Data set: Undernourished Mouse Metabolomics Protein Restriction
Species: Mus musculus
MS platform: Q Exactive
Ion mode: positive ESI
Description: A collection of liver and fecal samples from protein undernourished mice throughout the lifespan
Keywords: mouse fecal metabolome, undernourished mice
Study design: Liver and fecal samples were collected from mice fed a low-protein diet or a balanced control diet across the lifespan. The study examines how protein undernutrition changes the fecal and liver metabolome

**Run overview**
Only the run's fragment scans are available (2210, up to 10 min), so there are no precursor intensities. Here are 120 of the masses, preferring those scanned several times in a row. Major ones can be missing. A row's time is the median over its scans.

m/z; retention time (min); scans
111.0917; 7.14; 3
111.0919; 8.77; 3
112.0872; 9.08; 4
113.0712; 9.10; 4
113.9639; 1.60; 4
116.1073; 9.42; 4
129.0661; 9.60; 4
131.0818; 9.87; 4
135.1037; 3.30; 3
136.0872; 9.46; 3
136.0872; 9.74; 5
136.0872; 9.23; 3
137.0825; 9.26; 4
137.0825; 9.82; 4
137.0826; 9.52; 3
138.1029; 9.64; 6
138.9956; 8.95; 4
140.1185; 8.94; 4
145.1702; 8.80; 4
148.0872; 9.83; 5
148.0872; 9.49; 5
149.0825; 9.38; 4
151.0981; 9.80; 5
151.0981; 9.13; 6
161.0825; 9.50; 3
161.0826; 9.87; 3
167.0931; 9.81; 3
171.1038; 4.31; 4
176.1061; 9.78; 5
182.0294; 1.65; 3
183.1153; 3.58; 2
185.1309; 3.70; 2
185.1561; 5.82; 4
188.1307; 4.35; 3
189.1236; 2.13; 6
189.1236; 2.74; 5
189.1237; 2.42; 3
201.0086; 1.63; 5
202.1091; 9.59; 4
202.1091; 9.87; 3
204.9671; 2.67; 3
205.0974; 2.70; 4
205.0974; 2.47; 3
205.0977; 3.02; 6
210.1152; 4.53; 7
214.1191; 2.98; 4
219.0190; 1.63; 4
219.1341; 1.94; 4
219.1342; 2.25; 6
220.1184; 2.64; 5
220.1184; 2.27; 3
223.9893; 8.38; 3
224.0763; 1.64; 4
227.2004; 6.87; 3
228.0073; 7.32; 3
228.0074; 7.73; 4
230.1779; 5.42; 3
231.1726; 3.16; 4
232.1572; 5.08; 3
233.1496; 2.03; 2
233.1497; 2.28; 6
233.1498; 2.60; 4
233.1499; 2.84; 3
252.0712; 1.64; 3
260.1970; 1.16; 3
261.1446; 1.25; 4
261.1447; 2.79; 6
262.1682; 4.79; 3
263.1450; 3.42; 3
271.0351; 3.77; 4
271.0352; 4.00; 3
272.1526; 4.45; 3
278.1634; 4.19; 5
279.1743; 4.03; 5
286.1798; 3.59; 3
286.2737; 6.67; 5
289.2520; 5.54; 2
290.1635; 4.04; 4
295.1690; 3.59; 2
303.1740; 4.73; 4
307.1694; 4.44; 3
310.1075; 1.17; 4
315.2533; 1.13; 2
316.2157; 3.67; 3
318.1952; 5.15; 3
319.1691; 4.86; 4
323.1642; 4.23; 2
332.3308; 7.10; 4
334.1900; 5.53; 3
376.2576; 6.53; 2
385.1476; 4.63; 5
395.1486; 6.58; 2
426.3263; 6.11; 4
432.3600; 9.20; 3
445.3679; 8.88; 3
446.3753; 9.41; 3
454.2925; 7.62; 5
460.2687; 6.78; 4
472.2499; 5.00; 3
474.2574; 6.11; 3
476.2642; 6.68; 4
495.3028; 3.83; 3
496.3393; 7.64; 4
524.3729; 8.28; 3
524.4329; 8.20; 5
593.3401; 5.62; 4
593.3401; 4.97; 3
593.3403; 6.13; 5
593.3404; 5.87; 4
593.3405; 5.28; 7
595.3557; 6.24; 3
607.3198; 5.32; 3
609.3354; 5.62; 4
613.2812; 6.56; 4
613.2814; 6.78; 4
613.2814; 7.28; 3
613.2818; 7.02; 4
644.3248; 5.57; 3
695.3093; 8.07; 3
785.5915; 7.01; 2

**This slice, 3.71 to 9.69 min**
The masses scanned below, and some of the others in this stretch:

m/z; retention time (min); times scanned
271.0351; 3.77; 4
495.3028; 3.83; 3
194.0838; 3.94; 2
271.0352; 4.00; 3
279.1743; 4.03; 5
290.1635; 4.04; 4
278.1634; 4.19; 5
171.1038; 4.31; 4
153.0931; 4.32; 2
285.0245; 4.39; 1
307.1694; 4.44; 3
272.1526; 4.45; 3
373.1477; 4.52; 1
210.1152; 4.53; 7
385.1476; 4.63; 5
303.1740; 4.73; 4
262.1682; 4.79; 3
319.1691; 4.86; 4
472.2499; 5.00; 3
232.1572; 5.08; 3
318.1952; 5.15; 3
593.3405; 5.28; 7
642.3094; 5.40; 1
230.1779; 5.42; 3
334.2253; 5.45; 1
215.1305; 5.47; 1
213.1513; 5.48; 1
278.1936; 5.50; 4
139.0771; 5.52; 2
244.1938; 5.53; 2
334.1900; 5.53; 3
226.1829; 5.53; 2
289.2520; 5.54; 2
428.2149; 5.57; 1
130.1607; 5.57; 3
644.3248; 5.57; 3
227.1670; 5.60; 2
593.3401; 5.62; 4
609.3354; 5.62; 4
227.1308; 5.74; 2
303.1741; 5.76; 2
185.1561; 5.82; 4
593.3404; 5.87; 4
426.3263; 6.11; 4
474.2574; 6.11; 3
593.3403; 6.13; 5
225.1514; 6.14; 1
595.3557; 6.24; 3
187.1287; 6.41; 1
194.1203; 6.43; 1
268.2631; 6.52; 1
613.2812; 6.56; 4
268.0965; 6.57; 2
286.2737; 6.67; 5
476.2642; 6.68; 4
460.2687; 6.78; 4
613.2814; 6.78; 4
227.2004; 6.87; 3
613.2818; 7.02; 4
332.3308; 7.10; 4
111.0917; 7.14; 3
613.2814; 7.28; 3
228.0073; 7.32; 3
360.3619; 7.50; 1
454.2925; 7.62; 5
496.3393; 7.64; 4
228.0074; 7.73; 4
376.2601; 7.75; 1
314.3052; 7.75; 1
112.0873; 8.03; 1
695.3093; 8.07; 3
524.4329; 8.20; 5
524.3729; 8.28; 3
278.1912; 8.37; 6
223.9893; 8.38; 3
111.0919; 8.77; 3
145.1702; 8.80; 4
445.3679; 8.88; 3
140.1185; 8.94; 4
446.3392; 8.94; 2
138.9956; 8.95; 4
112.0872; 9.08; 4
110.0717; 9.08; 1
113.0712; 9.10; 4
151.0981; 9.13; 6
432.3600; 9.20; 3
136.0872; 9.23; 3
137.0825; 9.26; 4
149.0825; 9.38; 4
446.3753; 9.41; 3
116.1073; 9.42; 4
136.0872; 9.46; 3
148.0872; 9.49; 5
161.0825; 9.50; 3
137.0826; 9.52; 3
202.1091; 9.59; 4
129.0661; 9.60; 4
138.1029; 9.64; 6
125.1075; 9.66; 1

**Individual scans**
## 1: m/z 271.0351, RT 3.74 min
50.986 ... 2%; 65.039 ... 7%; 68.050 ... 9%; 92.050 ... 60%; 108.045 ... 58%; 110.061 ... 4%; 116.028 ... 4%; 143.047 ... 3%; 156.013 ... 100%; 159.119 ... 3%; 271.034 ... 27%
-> Tentatively sulfamethizole, Cc1nnc(NS(=O)(=O)c2ccc(N)cc2)s1 (C9H10N4O2S2, [M+H]+).

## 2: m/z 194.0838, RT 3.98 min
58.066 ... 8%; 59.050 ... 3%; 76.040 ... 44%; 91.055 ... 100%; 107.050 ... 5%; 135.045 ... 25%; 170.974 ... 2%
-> Fragments with one fitting formula: 91.055 C7H7+, 76.040 C2H6NO2+, 58.066 C3H8N+. Possible markers: 91.055 (benzyl or tropylium). Candidate ion formulas, none certain: C7H16NO3S+ 0.21.

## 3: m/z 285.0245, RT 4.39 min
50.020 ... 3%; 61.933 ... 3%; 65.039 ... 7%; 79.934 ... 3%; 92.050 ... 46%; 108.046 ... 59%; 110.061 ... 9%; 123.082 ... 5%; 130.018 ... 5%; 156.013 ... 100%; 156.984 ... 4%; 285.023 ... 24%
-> Fragments with one fitting formula: 65.039 C5H5+.

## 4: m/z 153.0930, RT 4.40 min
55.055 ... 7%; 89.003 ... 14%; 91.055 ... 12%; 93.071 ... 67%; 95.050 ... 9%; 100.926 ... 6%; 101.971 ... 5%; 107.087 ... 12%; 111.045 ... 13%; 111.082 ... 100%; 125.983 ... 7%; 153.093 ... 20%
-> Neutral losses: C2H2O to 111.082, C3H6 to 111.045, CH2O2 to 107.087, C2H4O2 to 93.071. Fragments with one fitting formula: 95.050 C6H7O+, 91.055 C7H7+, 55.055 C4H7+.

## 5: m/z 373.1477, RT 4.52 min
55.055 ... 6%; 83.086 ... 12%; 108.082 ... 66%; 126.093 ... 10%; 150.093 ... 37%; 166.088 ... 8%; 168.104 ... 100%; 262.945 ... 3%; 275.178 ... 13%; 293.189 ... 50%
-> Neutral losses: SO3 to 293.189. Fragments with one fitting formula: 83.086 C6H11+, 55.055 C4H7+.

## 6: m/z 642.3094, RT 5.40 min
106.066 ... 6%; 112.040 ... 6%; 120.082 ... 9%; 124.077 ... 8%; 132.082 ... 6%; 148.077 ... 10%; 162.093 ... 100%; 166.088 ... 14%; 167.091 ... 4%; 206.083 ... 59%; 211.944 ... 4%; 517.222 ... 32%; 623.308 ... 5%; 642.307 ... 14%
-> Fragments with one fitting formula: 112.040 C5H6NO2+, 106.066 C7H8N+.

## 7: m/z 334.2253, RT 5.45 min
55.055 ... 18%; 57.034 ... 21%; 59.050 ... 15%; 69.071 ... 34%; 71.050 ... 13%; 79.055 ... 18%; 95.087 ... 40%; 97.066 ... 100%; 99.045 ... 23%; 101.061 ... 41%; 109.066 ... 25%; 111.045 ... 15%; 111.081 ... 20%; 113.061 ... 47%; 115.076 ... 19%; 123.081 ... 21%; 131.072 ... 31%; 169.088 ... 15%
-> Ion C16H32NO6+, likely [M+NH4]+ of C16H28O6; structure open. (p = 0.87).
Fragment ions: 169.088: C12H11N+• | 123.081: C8H11O+ | 115.076: C6H11O2+ | 111.081: C7H11O+ | 97.066: C6H9O+ | 79.055: C6H7+ | 71.050: C4H7O+ | 69.071: C5H9+ | 59.050: C3H7O+ | 57.034: C3H5O+ | 55.055: C4H7+

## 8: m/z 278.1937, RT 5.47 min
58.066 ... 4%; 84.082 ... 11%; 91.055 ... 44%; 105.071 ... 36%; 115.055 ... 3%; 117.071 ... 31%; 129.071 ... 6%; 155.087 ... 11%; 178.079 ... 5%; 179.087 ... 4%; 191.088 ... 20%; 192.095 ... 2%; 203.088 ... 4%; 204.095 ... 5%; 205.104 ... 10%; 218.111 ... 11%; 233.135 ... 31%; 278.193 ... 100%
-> Neutral losses: C2H7N to 233.135. Fragments with one fitting formula: 91.055 C7H7+, 58.066 C3H8N+. Possible markers: 91.055 (benzyl or tropylium).

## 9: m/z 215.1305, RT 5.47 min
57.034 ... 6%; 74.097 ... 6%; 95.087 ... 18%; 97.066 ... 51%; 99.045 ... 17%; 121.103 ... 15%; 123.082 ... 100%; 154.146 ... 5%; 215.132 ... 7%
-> Fragments with one fitting formula: 74.097 C4H12N+, 57.034 C3H5O+.

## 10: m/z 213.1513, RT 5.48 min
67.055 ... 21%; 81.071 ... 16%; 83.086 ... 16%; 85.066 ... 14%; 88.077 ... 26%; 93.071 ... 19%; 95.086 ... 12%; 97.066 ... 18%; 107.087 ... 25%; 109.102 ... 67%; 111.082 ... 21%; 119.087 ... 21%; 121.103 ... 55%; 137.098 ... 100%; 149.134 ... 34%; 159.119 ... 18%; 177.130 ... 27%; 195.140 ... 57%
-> Neutral losses: H2O to 195.140, 2 H2O to 177.130, 3 H2O to 159.119, CH2O2 + H2O to 149.134. Fragments with one fitting formula: 97.066 C6H9O+, 95.086 C7H11+, 85.066 C5H9O+, 83.086 C6H11+, 67.055 C5H7+.

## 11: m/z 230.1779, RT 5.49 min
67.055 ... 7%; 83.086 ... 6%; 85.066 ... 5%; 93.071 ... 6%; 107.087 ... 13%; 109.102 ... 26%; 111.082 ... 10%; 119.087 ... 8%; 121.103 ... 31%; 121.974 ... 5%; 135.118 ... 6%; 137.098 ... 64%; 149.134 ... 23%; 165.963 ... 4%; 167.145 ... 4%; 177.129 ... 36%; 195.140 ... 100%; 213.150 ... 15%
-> Neutral losses: NH3 to 213.150, H2O + NH3 to 195.140. Fragments with one fitting formula: 85.066 C5H9O+, 67.055 C5H7+.

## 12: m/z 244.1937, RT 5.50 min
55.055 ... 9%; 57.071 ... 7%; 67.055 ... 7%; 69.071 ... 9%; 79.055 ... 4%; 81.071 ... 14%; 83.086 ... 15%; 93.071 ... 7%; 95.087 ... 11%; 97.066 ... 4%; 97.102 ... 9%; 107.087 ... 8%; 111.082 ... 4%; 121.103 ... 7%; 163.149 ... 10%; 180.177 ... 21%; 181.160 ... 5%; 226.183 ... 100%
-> Neutral losses: H2O to 226.183, CH2O2 + H2O to 180.177.

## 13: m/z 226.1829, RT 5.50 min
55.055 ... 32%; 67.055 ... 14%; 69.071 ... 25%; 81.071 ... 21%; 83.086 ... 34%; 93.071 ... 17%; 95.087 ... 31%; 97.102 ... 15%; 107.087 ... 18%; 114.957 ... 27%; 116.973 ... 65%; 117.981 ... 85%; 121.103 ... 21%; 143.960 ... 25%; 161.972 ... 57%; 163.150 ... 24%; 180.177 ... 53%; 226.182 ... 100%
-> Neutral losses: CH2O2 to 180.177. Fragments with one fitting formula: 107.087 C8H11+, 97.102 C7H13+, 93.071 C7H9+, 83.086 C6H11+, 81.071 C6H9+, 69.071 C5H9+, 67.055 C5H7+, 55.055 C4H7+.

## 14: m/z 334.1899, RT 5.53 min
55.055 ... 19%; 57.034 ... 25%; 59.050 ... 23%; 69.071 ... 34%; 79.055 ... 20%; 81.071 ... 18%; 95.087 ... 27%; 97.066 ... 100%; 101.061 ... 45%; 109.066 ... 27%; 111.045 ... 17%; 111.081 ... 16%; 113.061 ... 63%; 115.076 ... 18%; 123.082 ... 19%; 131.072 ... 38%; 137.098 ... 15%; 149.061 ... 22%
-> Fragments with one fitting formula: 111.081 C7H11O+, 101.061 C5H9O2+, 95.087 C7H11+, 81.071 C6H9+, 79.055 C6H7+, 69.071 C5H9+, 59.050 C3H7O+, 57.034 C3H5O+, 55.055 C4H7+.

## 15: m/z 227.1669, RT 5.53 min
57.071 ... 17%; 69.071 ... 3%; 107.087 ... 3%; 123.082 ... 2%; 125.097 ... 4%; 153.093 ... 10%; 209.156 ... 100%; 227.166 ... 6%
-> Neutral losses: H2O to 209.156. Fragments with one fitting formula: 57.071 C4H9+.

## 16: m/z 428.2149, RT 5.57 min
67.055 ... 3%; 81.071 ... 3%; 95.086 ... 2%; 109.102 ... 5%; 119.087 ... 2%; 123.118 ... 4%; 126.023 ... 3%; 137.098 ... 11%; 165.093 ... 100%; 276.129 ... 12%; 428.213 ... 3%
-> Tentative composition C21H31N3NaO5+. Another ion of the same compound would help confirm this. Some main peaks are unassigned, so the spectrum may be mixed.

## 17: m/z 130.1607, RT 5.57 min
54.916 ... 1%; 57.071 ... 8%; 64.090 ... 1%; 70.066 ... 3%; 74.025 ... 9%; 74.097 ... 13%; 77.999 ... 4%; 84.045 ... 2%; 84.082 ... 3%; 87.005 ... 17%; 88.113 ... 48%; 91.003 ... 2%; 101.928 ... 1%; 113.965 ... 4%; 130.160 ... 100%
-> Neutral losses: C3H6 to 88.113, C4H8 to 74.097. Fragments with one fitting formula: 88.113 C5H14N+, 74.097 C4H12N+, 57.071 C4H9+.

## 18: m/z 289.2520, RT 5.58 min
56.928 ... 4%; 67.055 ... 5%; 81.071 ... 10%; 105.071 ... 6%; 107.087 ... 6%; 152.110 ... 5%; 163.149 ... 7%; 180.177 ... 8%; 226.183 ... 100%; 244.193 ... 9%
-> Fragments with one fitting formula: 163.149 C12H19+, 105.071 C8H9+, 81.071 C6H9+, 67.055 C5H7+.

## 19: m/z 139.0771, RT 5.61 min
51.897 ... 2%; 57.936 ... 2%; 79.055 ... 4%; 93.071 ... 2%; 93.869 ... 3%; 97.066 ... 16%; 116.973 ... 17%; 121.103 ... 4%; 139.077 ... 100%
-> Neutral losses: C2H2O to 97.066, CH2O2 to 93.071, C2H4O2 to 79.055. Fragments with one fitting formula: 79.055 C6H7+.

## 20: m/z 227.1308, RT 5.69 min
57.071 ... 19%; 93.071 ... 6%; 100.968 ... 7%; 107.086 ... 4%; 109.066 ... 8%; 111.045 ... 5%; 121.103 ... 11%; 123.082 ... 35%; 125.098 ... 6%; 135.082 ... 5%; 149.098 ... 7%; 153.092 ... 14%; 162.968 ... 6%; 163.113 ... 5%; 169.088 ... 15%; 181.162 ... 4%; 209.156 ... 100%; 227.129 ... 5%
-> Fragments with one fitting formula: 93.071 C7H9+, 57.071 C4H9+.

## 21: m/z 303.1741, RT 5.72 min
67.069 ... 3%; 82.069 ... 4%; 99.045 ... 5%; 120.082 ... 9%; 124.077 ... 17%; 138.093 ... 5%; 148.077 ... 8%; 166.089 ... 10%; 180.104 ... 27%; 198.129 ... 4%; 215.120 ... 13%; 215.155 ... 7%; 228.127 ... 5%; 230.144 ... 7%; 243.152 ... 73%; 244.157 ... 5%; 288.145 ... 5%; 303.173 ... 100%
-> Neutral losses: C2H4O2 to 243.152. Fragments with one fitting formula: 99.045 C5H7O2+.

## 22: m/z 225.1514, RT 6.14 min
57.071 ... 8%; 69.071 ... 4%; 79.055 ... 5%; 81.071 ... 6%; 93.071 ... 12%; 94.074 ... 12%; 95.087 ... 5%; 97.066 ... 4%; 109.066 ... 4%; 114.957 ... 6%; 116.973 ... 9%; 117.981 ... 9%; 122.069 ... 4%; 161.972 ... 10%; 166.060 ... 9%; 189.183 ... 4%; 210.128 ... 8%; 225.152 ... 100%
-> Fragments with one fitting formula: 81.071 C6H9+, 57.071 C4H9+.

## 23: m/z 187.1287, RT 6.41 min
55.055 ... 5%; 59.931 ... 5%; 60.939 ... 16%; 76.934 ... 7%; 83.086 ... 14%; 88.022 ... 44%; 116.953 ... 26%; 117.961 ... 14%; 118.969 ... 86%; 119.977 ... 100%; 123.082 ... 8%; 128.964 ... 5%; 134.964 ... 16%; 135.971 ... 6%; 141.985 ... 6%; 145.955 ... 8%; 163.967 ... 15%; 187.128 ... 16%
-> Fragments with one fitting formula: 83.086 C6H11+, 55.055 C4H7+.

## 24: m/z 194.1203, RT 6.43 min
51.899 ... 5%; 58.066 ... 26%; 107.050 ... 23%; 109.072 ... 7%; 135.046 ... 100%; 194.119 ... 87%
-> Neutral losses: C3H9N to 135.046. Fragments with one fitting formula: 107.050 C7H7O+, 58.066 C3H8N+.

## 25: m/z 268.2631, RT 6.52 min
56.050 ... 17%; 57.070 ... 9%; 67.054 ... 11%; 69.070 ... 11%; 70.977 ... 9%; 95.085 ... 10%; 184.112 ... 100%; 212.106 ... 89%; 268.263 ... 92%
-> The ion is C17H34NO+. This scan alone may not settle the call.

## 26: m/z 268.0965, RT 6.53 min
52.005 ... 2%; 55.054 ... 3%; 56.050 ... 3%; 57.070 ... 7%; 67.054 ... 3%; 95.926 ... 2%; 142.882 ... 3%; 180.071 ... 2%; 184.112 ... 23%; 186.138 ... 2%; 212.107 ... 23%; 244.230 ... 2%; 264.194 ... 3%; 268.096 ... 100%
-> Tentative composition C16H14NO3+. Possibly formed in the source. (p = 0.71).
Fragment ions: 268.096: precursor | 212.107: C14H14NO+ (loss of C2O2) | 184.112: C13H14N+ (loss of C3O3) | 67.054: C5H7+ | 56.050: C3H6N+ | 55.054: C4H7+

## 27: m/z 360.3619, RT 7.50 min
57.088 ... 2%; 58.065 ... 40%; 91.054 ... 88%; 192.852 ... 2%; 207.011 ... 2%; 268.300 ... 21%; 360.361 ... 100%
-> [M]+ of C25H46N: Cetalkonium, CCCCCCCCCCCCCCCC[N+](C)(C)Cc1ccccc1, or an isomer much like it. (p = 0.97). Likely class: Benzene and substituted derivatives.
Fragment ions: 360.361: precursor | 268.300: C18H38N+ (loss of C7H8) | 91.054: C7H7+ | 58.065: C3H8N+

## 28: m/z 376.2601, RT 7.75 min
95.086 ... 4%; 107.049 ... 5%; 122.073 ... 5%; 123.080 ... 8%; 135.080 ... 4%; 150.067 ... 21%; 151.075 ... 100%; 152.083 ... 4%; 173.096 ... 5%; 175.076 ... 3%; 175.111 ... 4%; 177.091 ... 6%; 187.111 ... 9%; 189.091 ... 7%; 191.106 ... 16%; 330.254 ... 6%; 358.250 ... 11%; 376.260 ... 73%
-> Ion C21H34N3O3+, likely [M+H]+ of C21H33N3O3; structure open. (p = 0.71).
Fragment ions: 376.260: precursor | 358.250: C21H32N3O2+ (loss of H2O) | 330.254: C20H32N3O+ (loss of CH2O2) | 191.106: C12H15O2+ | 189.091: C12H13O2+ | 187.111: C13H15O+ | 177.091: C11H13O2+ | 173.096: C12H13O+ | 151.075: C9H11O2+ | 150.067: C9H10O2+• | 123.080: C8H11O+ | 107.049: C7H7O+ | 95.086: C7H11+

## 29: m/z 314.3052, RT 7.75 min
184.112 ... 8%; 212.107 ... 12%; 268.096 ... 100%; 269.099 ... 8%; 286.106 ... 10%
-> Tentative composition C19H40NO2+. This spectrum alone may not be enough to confirm it. Some main peaks are unassigned, so the spectrum may be mixed.

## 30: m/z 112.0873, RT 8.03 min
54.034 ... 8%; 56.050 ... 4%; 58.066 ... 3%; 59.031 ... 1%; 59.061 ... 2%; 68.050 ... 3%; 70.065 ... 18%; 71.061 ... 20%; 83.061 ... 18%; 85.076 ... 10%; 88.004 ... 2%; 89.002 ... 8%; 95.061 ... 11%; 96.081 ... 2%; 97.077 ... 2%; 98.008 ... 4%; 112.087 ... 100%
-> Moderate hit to Betazole, NCCc1cc[nH]n1; C5H9N3 as [M+H]+. The formula is firmer than the structure. Belongs to Organoheterocyclic compounds > Azoles.
Fragment ions: 112.087: precursor | 95.061: C5H7N2+ (loss of NH3) | 85.076: C4H9N2+ (loss of HCN) | 71.061: C3H7N2+ (loss of C2H3N) | 70.065: C4H8N+ (loss of CH2N2) | 68.050: C4H6N+ (loss of CH4N2)

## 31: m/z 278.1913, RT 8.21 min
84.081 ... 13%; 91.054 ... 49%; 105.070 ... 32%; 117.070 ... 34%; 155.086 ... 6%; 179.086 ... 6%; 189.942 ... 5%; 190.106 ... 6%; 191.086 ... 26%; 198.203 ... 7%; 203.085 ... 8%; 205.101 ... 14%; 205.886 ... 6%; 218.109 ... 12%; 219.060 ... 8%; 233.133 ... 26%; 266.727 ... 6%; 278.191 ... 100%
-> The ion is C20H24N+. (p = 0.95). Likely class: Dibenzocycloheptenes. This scan alone may not settle the call.
Fragment ions: 278.191: precursor | 233.133: C18H17+ (loss of C2H7N) | 218.109: C17H14+• | 205.101: C16H13+ (loss of C4H11N) | 191.086: C15H11+ (loss of C5H13N) | 179.086: C14H11+ (loss of C6H13N) | 155.086: C12H11+ | 117.070: C9H9+ | 105.070: C8H9+ | 91.054: C7H7+ | 84.081: C5H10N+

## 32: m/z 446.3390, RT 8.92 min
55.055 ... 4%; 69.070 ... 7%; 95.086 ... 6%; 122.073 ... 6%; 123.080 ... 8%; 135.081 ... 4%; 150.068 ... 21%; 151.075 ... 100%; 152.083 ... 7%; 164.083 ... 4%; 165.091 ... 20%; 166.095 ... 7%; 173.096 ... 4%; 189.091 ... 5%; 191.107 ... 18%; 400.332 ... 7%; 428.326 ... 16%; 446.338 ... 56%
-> Formula C26H43N3O3 ([M+H]+), rings plus double bonds: 7. No structure assigned.
Fragment ions: 446.338: precursor | 428.326: C26H42N3O2+ (loss of H2O) | 400.332: C25H42N3O+ (loss of CH2O2) | 191.107: C12H15O2+ | 189.091: C12H13O2+ | 173.096: C12H13O+ | 165.091: C10H13O2+ | 151.075: C9H11O2+ | 150.068: C9H10O2+• | 123.080: C8H11O+ | 95.086: C7H11+ | 69.070: C5H9+

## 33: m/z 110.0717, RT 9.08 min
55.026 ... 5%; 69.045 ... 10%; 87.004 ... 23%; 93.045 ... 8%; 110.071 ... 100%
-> The ion is C5H8N3+.

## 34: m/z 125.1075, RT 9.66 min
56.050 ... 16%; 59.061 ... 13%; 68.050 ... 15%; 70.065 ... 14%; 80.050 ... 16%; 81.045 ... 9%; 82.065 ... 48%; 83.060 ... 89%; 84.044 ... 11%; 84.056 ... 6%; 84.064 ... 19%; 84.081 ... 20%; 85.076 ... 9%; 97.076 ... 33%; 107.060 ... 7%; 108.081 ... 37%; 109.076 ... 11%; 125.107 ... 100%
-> The ion is C7H13N2+. (p = 0.98).
Fragment ions: 125.107: precursor | 109.076: C6H9N2+ (loss of CH4) | 108.081: C7H10N+ (loss of NH3) | 97.076: C5H9N2+ (loss of C2H4) | 85.076: C4H9N2+ (loss of C3H4) | 84.081: C5H10N+ (loss of C2H3N) | 83.060: C4H7N2+ (loss of C3H6) | 82.065: C5H8N+ (loss of C2H5N) | 81.045: C4H5N2+ (loss of C3H8) | 80.050: C5H6N+ (loss of C2H7N) | 70.065: C4H8N+ (loss of C3H5N) | 68.050: C4H6N+ (loss of C3H7N) | 59.061: C2H7N2+ (loss of C5H6) | 56.050: C3H6N+ (loss of C4H7N)

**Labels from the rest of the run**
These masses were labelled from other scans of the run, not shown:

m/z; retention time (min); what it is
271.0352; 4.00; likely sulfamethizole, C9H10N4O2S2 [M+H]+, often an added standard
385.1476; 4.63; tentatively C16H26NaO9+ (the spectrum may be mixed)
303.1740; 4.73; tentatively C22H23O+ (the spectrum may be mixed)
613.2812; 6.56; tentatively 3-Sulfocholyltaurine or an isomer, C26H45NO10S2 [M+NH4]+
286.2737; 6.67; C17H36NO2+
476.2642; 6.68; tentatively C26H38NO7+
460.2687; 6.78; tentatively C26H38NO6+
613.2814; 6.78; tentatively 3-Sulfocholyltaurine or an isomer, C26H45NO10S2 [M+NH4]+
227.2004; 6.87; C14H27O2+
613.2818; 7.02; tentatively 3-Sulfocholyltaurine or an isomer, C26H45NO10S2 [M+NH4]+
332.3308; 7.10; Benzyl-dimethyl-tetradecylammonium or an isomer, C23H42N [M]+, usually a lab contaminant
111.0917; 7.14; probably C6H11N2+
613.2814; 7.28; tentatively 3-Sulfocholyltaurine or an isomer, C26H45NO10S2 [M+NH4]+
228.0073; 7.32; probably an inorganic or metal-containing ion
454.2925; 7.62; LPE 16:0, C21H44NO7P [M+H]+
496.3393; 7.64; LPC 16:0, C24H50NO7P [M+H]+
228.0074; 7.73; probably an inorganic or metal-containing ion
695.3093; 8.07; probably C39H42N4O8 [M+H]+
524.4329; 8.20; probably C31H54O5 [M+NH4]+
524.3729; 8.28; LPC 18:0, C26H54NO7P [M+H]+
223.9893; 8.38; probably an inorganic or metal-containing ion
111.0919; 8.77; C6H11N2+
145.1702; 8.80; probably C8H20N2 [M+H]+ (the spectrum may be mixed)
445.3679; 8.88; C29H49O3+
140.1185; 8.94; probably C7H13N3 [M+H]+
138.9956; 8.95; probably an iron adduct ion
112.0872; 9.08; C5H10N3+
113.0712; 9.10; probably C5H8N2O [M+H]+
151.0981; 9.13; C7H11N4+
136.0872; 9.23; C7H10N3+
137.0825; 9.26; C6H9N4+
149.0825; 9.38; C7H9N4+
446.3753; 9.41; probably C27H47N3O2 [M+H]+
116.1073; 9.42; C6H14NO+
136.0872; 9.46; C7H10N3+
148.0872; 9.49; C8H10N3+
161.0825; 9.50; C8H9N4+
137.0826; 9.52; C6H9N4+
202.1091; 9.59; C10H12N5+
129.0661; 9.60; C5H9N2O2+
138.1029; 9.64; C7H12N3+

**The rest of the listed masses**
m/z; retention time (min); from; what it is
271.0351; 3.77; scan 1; tentatively sulfamethizole, C9H10N4O2S2 [M+H]+, often an added standard
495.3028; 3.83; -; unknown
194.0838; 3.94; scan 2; unknown
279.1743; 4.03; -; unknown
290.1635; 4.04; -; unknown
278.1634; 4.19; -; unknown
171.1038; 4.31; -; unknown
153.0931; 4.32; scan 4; unknown
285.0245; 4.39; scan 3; unknown
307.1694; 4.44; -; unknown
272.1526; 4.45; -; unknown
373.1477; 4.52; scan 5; unknown
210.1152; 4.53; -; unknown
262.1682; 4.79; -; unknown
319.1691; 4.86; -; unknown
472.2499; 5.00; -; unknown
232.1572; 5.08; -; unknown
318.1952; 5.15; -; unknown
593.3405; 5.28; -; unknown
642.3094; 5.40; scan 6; unknown
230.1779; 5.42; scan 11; unknown
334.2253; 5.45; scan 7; probably C16H28O6 [M+NH4]+
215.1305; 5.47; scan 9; unknown
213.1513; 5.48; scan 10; unknown
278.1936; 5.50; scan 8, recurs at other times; unknown (perhaps background, or a peak's tail)
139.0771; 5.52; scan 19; unknown
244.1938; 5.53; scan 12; unknown
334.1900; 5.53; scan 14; unknown
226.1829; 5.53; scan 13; unknown
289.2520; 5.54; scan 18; unknown
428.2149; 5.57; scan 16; tentatively C21H31N3NaO5+ (the spectrum may be mixed)
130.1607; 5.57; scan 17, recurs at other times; unknown (perhaps background, or a peak's tail)
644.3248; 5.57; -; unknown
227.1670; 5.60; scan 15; unknown
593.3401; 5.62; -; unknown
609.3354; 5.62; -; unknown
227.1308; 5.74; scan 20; unknown
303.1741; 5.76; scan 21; unknown
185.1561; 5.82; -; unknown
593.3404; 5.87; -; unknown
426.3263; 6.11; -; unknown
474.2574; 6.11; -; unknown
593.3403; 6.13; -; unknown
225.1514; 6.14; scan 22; unknown
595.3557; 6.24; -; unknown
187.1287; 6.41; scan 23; unknown
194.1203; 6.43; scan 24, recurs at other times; unknown (perhaps background, or a peak's tail)
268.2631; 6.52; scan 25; probably C17H34NO+
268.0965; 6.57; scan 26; tentatively C16H14NO3+
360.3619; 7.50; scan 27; Cetalkonium or an isomer, C25H46N [M]+, usually a lab contaminant
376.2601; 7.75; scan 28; probably C21H33N3O3 [M+H]+
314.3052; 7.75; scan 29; tentatively C19H40NO2+ (the spectrum may be mixed)
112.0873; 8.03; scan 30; tentatively Betazole or an isomer, C5H9N3 [M+H]+
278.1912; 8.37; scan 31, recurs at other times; probably C20H24N+ (perhaps background, or a peak's tail)
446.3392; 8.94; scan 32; probably C26H43N3O3 [M+H]+
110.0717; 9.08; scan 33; probably C5H8N3+
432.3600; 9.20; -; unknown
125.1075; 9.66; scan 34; C7H13N2+